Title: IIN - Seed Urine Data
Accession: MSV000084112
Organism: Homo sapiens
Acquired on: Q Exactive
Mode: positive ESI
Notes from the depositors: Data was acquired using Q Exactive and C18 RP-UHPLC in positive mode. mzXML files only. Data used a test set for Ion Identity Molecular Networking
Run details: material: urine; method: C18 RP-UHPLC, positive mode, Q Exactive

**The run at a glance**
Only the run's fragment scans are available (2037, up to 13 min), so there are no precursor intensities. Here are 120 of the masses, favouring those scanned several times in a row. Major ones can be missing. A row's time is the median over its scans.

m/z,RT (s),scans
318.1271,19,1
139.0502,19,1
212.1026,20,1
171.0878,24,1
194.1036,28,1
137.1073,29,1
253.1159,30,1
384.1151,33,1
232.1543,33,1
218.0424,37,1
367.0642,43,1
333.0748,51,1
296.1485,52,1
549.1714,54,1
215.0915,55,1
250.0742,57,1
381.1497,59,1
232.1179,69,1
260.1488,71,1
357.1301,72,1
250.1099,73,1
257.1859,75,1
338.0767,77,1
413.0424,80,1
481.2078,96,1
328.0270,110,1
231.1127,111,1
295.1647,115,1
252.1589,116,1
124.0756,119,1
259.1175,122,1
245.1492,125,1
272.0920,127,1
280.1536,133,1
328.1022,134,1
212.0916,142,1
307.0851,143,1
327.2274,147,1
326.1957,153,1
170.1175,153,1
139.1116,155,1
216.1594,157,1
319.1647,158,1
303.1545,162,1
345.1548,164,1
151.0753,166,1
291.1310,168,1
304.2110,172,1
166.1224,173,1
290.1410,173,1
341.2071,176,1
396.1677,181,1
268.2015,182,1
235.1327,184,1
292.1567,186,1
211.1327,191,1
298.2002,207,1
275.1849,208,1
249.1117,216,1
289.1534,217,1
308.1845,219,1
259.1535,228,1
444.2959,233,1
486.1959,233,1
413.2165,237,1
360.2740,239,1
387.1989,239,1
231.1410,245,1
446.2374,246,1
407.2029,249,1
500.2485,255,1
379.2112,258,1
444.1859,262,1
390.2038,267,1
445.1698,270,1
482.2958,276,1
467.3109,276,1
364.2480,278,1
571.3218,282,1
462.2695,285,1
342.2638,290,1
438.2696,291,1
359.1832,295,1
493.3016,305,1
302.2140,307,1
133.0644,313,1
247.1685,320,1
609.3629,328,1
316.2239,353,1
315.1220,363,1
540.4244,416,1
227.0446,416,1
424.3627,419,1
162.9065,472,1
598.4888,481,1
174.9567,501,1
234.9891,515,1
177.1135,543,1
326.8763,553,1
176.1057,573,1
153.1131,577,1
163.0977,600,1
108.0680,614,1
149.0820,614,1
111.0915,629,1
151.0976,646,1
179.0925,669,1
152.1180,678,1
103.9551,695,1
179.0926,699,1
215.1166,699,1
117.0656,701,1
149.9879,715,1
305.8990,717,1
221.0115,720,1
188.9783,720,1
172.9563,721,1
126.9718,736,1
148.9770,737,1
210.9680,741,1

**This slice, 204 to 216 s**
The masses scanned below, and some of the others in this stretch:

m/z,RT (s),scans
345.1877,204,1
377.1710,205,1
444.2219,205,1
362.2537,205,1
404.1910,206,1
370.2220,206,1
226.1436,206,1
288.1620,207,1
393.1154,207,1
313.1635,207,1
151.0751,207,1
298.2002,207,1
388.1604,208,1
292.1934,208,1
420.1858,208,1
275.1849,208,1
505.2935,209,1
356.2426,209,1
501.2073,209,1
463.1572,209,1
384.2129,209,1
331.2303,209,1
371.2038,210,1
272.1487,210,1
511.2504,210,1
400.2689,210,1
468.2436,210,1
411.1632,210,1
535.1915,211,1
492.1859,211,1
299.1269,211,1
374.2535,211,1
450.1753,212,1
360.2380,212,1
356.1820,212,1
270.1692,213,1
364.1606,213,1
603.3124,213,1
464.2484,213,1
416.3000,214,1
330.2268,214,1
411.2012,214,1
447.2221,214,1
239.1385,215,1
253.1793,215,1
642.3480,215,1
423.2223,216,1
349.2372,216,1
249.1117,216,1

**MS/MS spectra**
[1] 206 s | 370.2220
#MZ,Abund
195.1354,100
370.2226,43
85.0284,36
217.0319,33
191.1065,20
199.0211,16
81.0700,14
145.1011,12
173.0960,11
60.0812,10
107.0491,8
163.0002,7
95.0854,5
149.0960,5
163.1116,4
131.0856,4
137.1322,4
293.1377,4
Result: The ion is C19H32NO6+. Much of the strong signal is not assigned to this ion.

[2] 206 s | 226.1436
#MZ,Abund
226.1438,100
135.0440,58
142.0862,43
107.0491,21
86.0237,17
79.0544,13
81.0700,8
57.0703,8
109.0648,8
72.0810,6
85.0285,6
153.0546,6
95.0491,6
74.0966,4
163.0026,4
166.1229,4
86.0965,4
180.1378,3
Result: The ion is C12H20NO3+.
Peaks: 226.1438 C12H20NO3+ precursor; 180.1378 C11H18NO+; 166.1229 C10H16NO+; 153.0546 C8H9O3+; 142.0862 C7H12NO2+; 109.0648 C7H9O+; 107.0491 C7H7O+; 95.0491 C6H7O+; 86.0965 C5H12N+; 86.0237 C3H4NO2+; 85.0285 C4H5O2+; 81.0700 C6H9+; 79.0544 C6H7+; 74.0966 C4H12N+; 72.0810 C4H10N+; 57.0703 C4H9+

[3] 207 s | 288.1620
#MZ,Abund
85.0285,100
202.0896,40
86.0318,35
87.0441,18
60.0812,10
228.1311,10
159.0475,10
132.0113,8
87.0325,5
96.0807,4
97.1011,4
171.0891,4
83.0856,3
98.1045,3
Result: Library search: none. No formula scored well. Fragments with one fitting formula: 87.0441 C4H7O2+, 85.0285 C4H5O2+, 60.0812 C3H10N+. Possible markers: 85.0285 (the acylcarnitine marker).

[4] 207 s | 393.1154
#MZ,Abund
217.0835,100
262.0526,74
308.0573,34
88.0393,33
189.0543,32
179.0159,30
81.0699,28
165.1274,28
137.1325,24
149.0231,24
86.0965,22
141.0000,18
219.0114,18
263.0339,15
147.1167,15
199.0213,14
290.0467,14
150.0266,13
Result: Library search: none. No formula scored well. Mass differences fit C6H8O6 to 217.0835. Fragments with one fitting formula: 165.1274 C11H17O+, 147.1167 C11H15+, 137.1325 C10H17+, 88.0393 C3H6NO2+, 86.0965 C5H12N+, 81.0699 C6H9+. Possible markers: 86.0965 (leucine or isoleucine immonium).

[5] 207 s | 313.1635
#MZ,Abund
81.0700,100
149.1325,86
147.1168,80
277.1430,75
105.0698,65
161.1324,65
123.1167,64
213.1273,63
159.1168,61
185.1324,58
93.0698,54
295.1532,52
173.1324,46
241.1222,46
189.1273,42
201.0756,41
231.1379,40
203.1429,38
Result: C16H25O6+; most likely C16H24O6 as [M+H]+. No structure assigned.
Peaks: 295.1532 C16H23O5+; 277.1430 C16H21O4+; 241.1222 C16H17O2+; 231.1379 C15H19O2+; 213.1273 C15H17O+; 203.1429 C14H19O+; 201.0756 C9H13O5+; 189.1273 C13H17O+; 185.1324 C14H17+; 173.1324 C13H17+; 161.1324 C12H17+; 159.1168 C12H15+; 149.1325 C11H17+; 147.1168 C11H15+; 123.1167 C9H15+; 105.0698 C8H9+; 93.0698 C7H9+; 81.0700 C6H9+

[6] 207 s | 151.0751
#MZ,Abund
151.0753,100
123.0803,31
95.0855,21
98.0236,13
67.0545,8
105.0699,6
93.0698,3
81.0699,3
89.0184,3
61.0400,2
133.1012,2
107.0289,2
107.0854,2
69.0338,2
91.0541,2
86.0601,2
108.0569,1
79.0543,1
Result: The ion is C9H11O2+. May be an in-source fragment.
Peaks: 151.0753 C9H11O2+ precursor; 123.0803 C8H11O+; 107.0854 C8H11+; 105.0699 C8H9+; 95.0855 C7H11+; 93.0698 C7H9+; 91.0541 C7H7+; 81.0699 C6H9+; 79.0543 C6H7+; 69.0338 C4H5O+; 67.0545 C5H7+

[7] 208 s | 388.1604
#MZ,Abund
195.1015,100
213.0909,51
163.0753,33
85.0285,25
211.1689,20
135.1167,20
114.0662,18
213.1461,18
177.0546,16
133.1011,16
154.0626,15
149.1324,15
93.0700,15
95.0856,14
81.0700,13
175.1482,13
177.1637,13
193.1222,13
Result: C17H26NO9+; most likely C17H22O9 as [M+NH4]+. No structure assigned. Likely class: Organooxygen compounds.
Peaks: 213.0909 C14H13O2+; 211.1689 C13H23O2+; 195.1015 C11H15O3+; 193.1222 C12H17O2+; 177.1637 C13H21+; 177.0546 C10H9O3+; 175.1482 C13H19+; 163.0753 C10H11O2+; 154.0626 C8H10O3+•; 149.1324 C11H17+; 135.1167 C10H15+; 133.1011 C10H13+; 95.0856 C7H11+; 93.0700 C7H9+; 85.0285 C4H5O2+; 81.0700 C6H9+

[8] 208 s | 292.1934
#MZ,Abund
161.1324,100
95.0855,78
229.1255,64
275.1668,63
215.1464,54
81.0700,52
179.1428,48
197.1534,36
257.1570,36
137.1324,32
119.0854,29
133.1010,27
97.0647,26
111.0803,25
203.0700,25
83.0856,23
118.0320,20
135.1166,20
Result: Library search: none. Tentative formulas, best first: C14H30NO3S+, score 0.85. If right, neutral C14H29NO3S, [M+H]+. Assuming C14H30NO3S+: fragment formulas: 275.1668 C14H27O3S+, 257.1570 C14H25O2S+, 229.1255 C12H21O2S+, 215.1464 C12H23OS+, 197.1534 C12H21O2+, 179.1428 C12H19O+, 161.1324 C12H17+, 137.1324 C10H17+, 135.1166 C10H15+, 133.1010 C10H13+, 119.0854 C9H11+, 118.0320 C4H8NOS+, 111.0803 C7H11O+, 97.0647 C6H9O+, 95.0855 C7H11+, 83.0856 C6H11+, 81.0700 C6H9+. Mass differences fit NH3 to 275.1668, H2O + NH3 to 257.1570.

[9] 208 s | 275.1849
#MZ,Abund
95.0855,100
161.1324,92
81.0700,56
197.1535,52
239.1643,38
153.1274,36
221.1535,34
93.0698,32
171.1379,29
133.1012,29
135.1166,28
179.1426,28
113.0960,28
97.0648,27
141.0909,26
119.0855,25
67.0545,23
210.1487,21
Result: C14H27O5+; most likely C14H26O5 as [M+H]+. No structure assigned.
Peaks: 239.1643 C14H23O3+; 221.1535 C14H21O2+; 197.1535 C12H21O2+; 179.1426 C12H19O+; 171.1379 C10H19O2+; 161.1324 C12H17+; 153.1274 C10H17O+; 141.0909 C8H13O2+; 135.1166 C10H15+; 133.1012 C10H13+; 119.0855 C9H11+; 113.0960 C7H13O+; 97.0648 C6H9O+; 95.0855 C7H11+; 93.0698 C7H9+; 81.0700 C6H9+; 67.0545 C5H7+

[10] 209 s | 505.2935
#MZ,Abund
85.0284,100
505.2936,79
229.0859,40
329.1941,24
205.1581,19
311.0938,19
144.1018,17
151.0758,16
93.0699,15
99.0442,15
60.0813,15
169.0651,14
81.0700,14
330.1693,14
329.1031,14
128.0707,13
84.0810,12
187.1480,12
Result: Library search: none. No formula scored well. Fragments with one fitting formula: 151.0758 C9H11O2+, 144.1018 C7H14NO2+, 128.0707 C6H10NO2+, 99.0442 C5H7O2+, 93.0699 C7H9+, 85.0284 C4H5O2+, 84.0810 C5H10N+, 81.0700 C6H9+, 60.0813 C3H10N+. Possible markers: 85.0284 (the acylcarnitine marker).

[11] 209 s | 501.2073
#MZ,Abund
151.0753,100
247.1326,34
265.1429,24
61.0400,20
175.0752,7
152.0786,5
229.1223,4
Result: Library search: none. Tentative formulas, best first: C22H33N2O11+, score 0.63. Assuming C22H33N2O11+: peaks explained: 265.1429 C15H21O4+, 247.1326 C15H19O3+, 175.0752 C11H11O2+, 151.0753 C9H11O2+.

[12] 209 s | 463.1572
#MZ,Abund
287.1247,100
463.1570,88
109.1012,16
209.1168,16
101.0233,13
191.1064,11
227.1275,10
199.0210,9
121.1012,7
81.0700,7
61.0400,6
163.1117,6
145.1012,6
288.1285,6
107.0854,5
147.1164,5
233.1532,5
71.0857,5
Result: C21H28NaO10+; most likely C21H28O10 as [M+Na]+. No structure assigned.
Peaks: 463.1570 C21H28NaO10+ precursor; 287.1247 C15H20NaO4+; 233.1532 C15H21O2+; 227.1275 C12H19O4+; 209.1168 C12H17O3+; 199.0210 C6H8NaO6+; 191.1064 C12H15O2+; 163.1117 C11H15O+; 147.1164 C11H15+; 145.1012 C11H13+; 121.1012 C9H13+; 109.1012 C8H13+; 107.0854 C8H11+; 101.0233 C4H5O3+; 81.0700 C6H9+; 71.0857 C5H11+

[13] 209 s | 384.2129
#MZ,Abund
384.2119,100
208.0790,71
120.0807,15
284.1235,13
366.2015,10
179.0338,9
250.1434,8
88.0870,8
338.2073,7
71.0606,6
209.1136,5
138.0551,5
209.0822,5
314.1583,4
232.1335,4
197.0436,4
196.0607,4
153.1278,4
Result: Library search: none. No formula scored well. Mass differences fit H2O to 366.2015. Fragments with one fitting formula: 153.1278 C10H17O+, 138.0551 C7H8NO2+, 120.0807 C8H10N+, 88.0870 C3H10N3+, 71.0606 C3H7N2+. Possible markers: 120.0807 (phenylalanine immonium).

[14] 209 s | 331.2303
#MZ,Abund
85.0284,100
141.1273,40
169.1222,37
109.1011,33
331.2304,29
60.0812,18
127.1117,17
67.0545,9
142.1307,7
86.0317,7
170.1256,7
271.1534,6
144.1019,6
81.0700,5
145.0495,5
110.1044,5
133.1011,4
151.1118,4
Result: A weak lead: CAR 10:1;O, C17H31NO5, [M+H]+. What was isolated is the M+1 isotope of that ion.

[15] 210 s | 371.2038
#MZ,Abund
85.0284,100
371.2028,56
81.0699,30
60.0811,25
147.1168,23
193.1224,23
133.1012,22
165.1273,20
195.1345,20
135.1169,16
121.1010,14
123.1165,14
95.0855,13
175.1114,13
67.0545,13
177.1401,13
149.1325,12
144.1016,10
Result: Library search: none. No formula scored well. Fragments with one fitting formula: 165.1273 C11H17O+, 149.1325 C11H17+, 147.1168 C11H15+, 135.1169 C10H15+, 133.1012 C10H13+, 123.1165 C9H15+, 121.1010 C9H13+, 95.0855 C7H11+, 85.0284 C4H5O2+, 81.0699 C6H9+, 67.0545 C5H7+, 60.0811 C3H10N+. Possible markers: 85.0284 (the acylcarnitine marker).

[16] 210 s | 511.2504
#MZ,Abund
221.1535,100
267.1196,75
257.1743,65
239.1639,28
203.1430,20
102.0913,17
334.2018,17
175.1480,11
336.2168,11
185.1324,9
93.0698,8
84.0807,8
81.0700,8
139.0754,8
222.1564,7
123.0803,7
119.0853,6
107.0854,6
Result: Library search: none. Tentative formulas, best first: C21H39N2O12+, score 0.27. Fragments with one fitting formula: 123.0803 C8H11O+, 119.0853 C9H11+, 107.0854 C8H11+, 102.0913 C5H12NO+, 93.0698 C7H9+, 84.0807 C5H10N+, 81.0700 C6H9+.

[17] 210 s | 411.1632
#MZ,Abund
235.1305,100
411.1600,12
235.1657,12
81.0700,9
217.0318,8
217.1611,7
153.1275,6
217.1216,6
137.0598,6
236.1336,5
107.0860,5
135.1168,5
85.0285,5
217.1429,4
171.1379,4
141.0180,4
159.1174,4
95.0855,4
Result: C18H28NaO9+; most likely C18H28O9 as [M+Na]+. No structure assigned.
Peaks: 411.1600 C18H28NaO9+ precursor; 235.1657 C13H24NaO2+; 235.1305 C12H20NaO3+; 217.1429 C11H21O4+; 217.1216 C14H17O2+; 217.0318 C6H10NaO7+; 171.1379 C10H19O2+; 153.1275 C10H17O+; 141.0180 C6H5O4+; 137.0598 C8H9O2+; 135.1168 C10H15+; 107.0860 C8H11+; 85.0285 C4H5O2+; 81.0700 C6H9+

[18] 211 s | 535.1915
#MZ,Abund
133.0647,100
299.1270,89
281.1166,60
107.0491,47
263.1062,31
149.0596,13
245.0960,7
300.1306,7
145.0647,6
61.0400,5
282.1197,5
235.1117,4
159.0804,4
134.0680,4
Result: [2M+H]+ of C13H17NO3S; best candidate, uncertain: N-phenylacetyl-methionine, CSCCC(NC(=O)Cc1ccccc1)C(=O)O. Another ion of the same compound would help confirm this.
Peaks: 149.0596 C9H9O2+; 145.0647 C10H9O+; 133.0647 C9H9O+; 107.0491 C7H7O+

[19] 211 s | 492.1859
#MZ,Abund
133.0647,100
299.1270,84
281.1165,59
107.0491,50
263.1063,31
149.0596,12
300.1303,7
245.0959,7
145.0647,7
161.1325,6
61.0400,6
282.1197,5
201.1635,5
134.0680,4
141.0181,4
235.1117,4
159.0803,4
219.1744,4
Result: Tentatively Enterolactone 3''-glucuronide, O=C1OCC(Cc2cccc(OC3OC(C(=O)O)C(O)C(O)C3O)c2)C1Cc1cccc(O)c1 or a related isomer (C24H26O10, [M+NH4]+). Likely class: Lignan glycosides.
Ranked candidates for C24H26O10 [M+NH4]+: 0.26 Enterolactone 3''-glucuronide, O=C1OCC(Cc2cccc(OC3OC(C(=O)O)C(O)C(O)C3O)c2)C1Cc1cccc(O)c1; 0.24 Enterolactone 3'-glucuronide, O=C1OCC(Cc2cccc(O)c2)C1Cc1cccc(OC2OC(C(=O)O)C(O)C(O)C2O)c1; 0.50 other
Peaks: 299.1270 C18H19O4+; 281.1165 C18H17O3+; 263.1063 C18H15O2+; 245.0959 C18H13O+; 235.1117 C17H15O+; 201.1635 C15H21+; 161.1325 C12H17+; 159.0803 C11H11O+; 149.0596 C9H9O2+; 145.0647 C10H9O+; 141.0181 C6H5O4+; 133.0647 C9H9O+; 107.0491 C7H7O+

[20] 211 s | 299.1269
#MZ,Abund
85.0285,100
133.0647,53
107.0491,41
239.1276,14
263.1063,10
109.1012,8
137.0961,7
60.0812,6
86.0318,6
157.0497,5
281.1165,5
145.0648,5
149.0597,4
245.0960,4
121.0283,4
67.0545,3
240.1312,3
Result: The ion is C18H19O4+.
Peaks: 281.1165 C18H17O3+; 263.1063 C18H15O2+; 157.0497 C7H9O4+; 149.0597 C9H9O2+; 145.0648 C10H9O+; 137.0961 C9H13O+; 133.0647 C9H9O+; 109.1012 C8H13+; 107.0491 C7H7O+; 85.0285 C4H5O2+

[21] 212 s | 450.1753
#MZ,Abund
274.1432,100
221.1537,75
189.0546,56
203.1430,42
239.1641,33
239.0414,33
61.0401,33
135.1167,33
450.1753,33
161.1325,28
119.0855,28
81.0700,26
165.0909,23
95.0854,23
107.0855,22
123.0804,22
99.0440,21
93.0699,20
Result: C22H28NO9+; most likely C22H27NO9 as [M+H]+. No structure assigned. A better scan would help confirm this.
Ranked candidates for C22H27NO9 [M+H]+: 0.17 O=C(O)C1OC(Oc2cc(C=CC=CC(=O)N3CCCCC3)ccc2O)C(O)C(O)C1O; 0.06 O=C(O)C1OC(Oc2ccc(C=CC=CC(=O)N3CCCCC3)cc2O)C(O)C(O)C1O (in silico); 0.77 other
Peaks: 450.1753 C22H28NO9+ precursor; 274.1432 C16H20NO3+; 239.1641 C14H23O3+; 239.0414 C10H9NO6+•; 221.1537 C14H21O2+; 203.1430 C14H19O+; 189.0546 C11H9O3+; 165.0909 C10H13O2+; 161.1325 C12H17+; 135.1167 C10H15+; 123.0804 C8H11O+; 119.0855 C9H11+; 107.0855 C8H11+; 99.0440 C5H7O2+; 95.0854 C7H11+; 93.0699 C7H9+; 81.0700 C6H9+

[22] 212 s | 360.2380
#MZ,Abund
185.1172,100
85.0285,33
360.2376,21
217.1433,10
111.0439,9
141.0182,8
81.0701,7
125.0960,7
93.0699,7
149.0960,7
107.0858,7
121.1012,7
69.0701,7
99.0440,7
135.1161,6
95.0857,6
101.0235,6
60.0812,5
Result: The ion is C18H34NO6+.
Peaks: 360.2376 C18H34NO6+ precursor; 217.1433 C11H21O4+; 185.1172 C10H17O3+; 149.0960 C10H13O+; 141.0182 C6H5O4+; 135.1161 C10H15+; 125.0960 C8H13O+; 121.1012 C9H13+; 111.0439 C6H7O2+; 107.0858 C8H11+; 101.0235 C4H5O3+; 99.0440 C5H7O2+; 95.0857 C7H11+; 93.0699 C7H9+; 85.0285 C4H5O2+; 81.0701 C6H9+; 69.0701 C5H9+; 60.0812 C3H10N+

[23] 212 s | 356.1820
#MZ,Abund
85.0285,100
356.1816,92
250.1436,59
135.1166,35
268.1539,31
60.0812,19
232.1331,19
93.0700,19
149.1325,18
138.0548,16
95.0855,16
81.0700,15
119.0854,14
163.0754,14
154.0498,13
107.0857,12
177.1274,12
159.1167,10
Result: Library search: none. Tentative formulas, best first: C16H26N3O6+, score 0.69; C14H31NO7P+, score 0.30. If right, neutral C16H25N3O6, [M+H]+. Assuming C16H26N3O6+: fragments: 268.1539 C14H22NO4+, 250.1436 C14H20NO3+, 232.1331 C14H18NO2+, 177.1274 C12H17O+, 163.0754 C10H11O2+, 159.1167 C12H15+, 154.0498 C7H8NO3+, 149.1325 C11H17+, 138.0548 C7H8NO2+, 135.1166 C10H15+, 119.0854 C9H11+, 107.0857 C8H11+, 95.0855 C7H11+, 93.0700 C7H9+, 85.0285 C4H5O2+, 81.0700 C6H9+, 60.0812 C3H10N+.

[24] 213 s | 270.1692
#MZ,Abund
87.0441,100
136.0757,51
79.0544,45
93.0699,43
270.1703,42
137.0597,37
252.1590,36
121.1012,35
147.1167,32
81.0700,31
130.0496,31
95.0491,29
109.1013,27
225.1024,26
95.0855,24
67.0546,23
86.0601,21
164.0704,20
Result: C14H24NO4+; most likely C14H23NO4 as [M+H]+. No structure assigned.
Peaks: 270.1703 C14H24NO4+ precursor; 252.1590 C14H22NO3+; 147.1167 C11H15+; 137.0597 C8H9O2+; 136.0757 C8H10NO+; 130.0496 C5H8NO3+; 121.1012 C9H13+; 109.1013 C8H13+; 95.0855 C7H11+; 95.0491 C6H7O+; 93.0699 C7H9+; 87.0441 C4H7O2+; 86.0601 C4H8NO+; 81.0700 C6H9+; 79.0544 C6H7+; 67.0546 C5H7+

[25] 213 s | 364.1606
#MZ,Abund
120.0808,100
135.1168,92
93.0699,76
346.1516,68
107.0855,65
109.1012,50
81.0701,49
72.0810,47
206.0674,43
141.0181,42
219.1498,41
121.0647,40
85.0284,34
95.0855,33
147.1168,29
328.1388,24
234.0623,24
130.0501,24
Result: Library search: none. Tentative formulas, best first: C16H30NO4S2+, score 0.23. Mass differences fit 2 H2O to 328.1388. Fragments with one fitting formula: 147.1168 C11H15+, 135.1168 C10H15+, 130.0501 C5H8NO3+, 121.0647 C8H9O+, 120.0808 C8H10N+, 109.1012 C8H13+, 107.0855 C8H11+, 95.0855 C7H11+, 93.0699 C7H9+, 85.0284 C4H5O2+, 81.0701 C6H9+, 72.0810 C4H10N+. Possible markers: 120.0808 (phenylalanine immonium).

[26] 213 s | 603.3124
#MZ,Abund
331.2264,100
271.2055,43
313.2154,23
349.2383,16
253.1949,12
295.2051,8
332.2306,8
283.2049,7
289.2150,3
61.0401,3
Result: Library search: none. Tentative formulas, best first: C31H48NaO10+, score 0.14; C28H47N2O12+, score 0.10.

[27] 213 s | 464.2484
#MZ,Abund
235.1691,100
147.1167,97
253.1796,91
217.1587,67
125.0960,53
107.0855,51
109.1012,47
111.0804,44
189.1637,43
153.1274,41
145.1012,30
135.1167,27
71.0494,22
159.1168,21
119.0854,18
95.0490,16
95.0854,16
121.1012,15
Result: C21H38NO10+; most likely C21H34O10 as [M+NH4]+. No structure assigned.
Peaks: 253.1796 C15H25O3+; 235.1691 C15H23O2+; 217.1587 C15H21O+; 189.1637 C14H21+; 159.1168 C12H15+; 153.1274 C10H17O+; 147.1167 C11H15+; 145.1012 C11H13+; 135.1167 C10H15+; 125.0960 C8H13O+; 121.1012 C9H13+; 119.0854 C9H11+; 111.0804 C7H11O+; 109.1012 C8H13+; 107.0855 C8H11+; 95.0854 C7H11+; 95.0490 C6H7O+; 71.0494 C4H7O+

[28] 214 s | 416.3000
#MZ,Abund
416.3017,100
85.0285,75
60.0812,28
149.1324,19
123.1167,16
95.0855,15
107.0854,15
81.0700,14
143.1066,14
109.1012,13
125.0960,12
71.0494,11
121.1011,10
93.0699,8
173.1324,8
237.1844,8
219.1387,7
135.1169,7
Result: [M+H]+ of CAR 15:1;O2, C22H41NO6 (rule-based lipid annotation).
Peaks: 416.3017 C22H42NO6+ precursor; 237.1844 C15H25O2+; 219.1387 C14H19O2+; 173.1324 C13H17+; 149.1324 C11H17+; 143.1066 C8H15O2+; 135.1169 C10H15+; 125.0960 C8H13O+; 123.1167 C9H15+; 121.1011 C9H13+; 109.1012 C8H13+; 107.0854 C8H11+; 95.0855 C7H11+; 93.0699 C7H9+; 85.0285 C4H5O2+; 81.0700 C6H9+; 71.0494 C4H7O+; 60.0812 C3H10N+

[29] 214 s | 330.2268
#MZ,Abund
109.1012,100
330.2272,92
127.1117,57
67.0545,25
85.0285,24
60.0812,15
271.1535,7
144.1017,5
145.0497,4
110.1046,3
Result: C17H32NO5+; most likely C17H31NO5 as [M+H]+. No structure assigned.
Peaks: 330.2272 C17H32NO5+ precursor; 271.1535 C14H23O5+; 144.1017 C7H14NO2+; 127.1117 C8H15O+; 109.1012 C8H13+; 85.0285 C4H5O2+; 67.0545 C5H7+; 60.0812 C3H10N+

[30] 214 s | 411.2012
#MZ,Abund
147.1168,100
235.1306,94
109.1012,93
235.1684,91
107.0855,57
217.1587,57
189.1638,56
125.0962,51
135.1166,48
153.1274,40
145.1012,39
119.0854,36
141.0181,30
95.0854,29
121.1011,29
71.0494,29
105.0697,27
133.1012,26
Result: Comes out with scan 27, and the two masses fit one molecule, C21H34O10, as [M+NH4]+ there and [M+H-2H2O]+ here. The ion is then C21H31O8+.
Peaks: 235.1684 C15H23O2+; 217.1587 C15H21O+; 189.1638 C14H21+; 153.1274 C10H17O+; 147.1168 C11H15+; 145.1012 C11H13+; 141.0181 C6H5O4+; 135.1166 C10H15+; 133.1012 C10H13+; 125.0962 C8H13O+; 121.1011 C9H13+; 119.0854 C9H11+; 109.1012 C8H13+; 107.0855 C8H11+; 105.0697 C8H9+; 95.0854 C7H11+; 71.0494 C4H7O+

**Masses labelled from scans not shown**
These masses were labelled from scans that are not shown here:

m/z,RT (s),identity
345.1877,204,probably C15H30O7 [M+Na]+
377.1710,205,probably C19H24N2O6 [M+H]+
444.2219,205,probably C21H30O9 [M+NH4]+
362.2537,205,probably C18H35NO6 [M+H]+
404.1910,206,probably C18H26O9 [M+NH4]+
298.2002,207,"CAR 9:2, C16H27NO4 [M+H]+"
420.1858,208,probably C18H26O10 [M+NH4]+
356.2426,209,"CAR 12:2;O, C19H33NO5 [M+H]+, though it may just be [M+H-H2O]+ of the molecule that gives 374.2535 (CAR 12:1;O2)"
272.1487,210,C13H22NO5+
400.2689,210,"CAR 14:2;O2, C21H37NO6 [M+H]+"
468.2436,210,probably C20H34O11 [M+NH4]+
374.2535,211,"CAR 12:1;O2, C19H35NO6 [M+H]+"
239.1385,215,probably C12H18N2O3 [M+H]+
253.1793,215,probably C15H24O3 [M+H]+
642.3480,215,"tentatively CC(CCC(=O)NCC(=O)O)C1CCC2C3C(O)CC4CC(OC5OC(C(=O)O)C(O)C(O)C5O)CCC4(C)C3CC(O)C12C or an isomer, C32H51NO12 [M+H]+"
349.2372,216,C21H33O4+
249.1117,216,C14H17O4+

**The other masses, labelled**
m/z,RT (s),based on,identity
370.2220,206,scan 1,probably C19H32NO6+ (the spectrum may be mixed)
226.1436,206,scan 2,C12H20NO3+
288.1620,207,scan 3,unlabelled
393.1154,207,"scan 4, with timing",probably [M+Na]+ of the molecule that gives 388.1604 (C17H22O9)
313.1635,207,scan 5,probably C16H24O6 [M+H]+
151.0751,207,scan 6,C9H11O2+
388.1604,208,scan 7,probably C17H22O9 [M+NH4]+
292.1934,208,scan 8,unlabelled
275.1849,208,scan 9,probably C14H26O5 [M+H]+
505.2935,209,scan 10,unlabelled
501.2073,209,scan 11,unlabelled
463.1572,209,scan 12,probably C21H28O10 [M+Na]+
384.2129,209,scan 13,unlabelled
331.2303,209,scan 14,perhaps an isotope peak of C17H32NO5+
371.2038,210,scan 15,unlabelled
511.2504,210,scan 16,unlabelled
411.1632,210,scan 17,probably C18H28O9 [M+Na]+
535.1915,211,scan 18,"tentatively N-phenylacetyl-methionine, C13H17NO3S [2M+H]+"
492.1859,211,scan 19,"tentatively Enterolactone 3''-glucuronide or an isomer, C24H26O10 [M+NH4]+"
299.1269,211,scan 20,C18H19O4+
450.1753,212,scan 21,probably C22H27NO9 [M+H]+
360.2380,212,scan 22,C18H34NO6+
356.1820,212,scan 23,unlabelled
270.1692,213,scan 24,probably C14H23NO4 [M+H]+
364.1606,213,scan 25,unlabelled
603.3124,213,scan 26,unlabelled
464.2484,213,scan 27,probably C21H34O10 [M+NH4]+
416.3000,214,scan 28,"CAR 15:1;O2, C22H41NO6 [M+H]+"
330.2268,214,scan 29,probably C17H31NO5 [M+H]+
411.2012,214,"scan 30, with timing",probably [M+H-2H2O]+ of the molecule that gives 464.2484 (C21H34O10)
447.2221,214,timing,probably [M+H]+ of the molecule that gives 464.2484 (C21H34O10)
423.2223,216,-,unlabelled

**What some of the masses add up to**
- At 208 s, 2 masses probably come from one molecule, C17H22O9: 388.1604 [M+NH4]+ and 393.1154 [M+Na]+.
- At 213 s, 3 masses probably come from one molecule, C21H34O10: 464.2484 [M+NH4]+, 447.2221 [M+H]+ and 411.2012 [M+H-2H2O]+.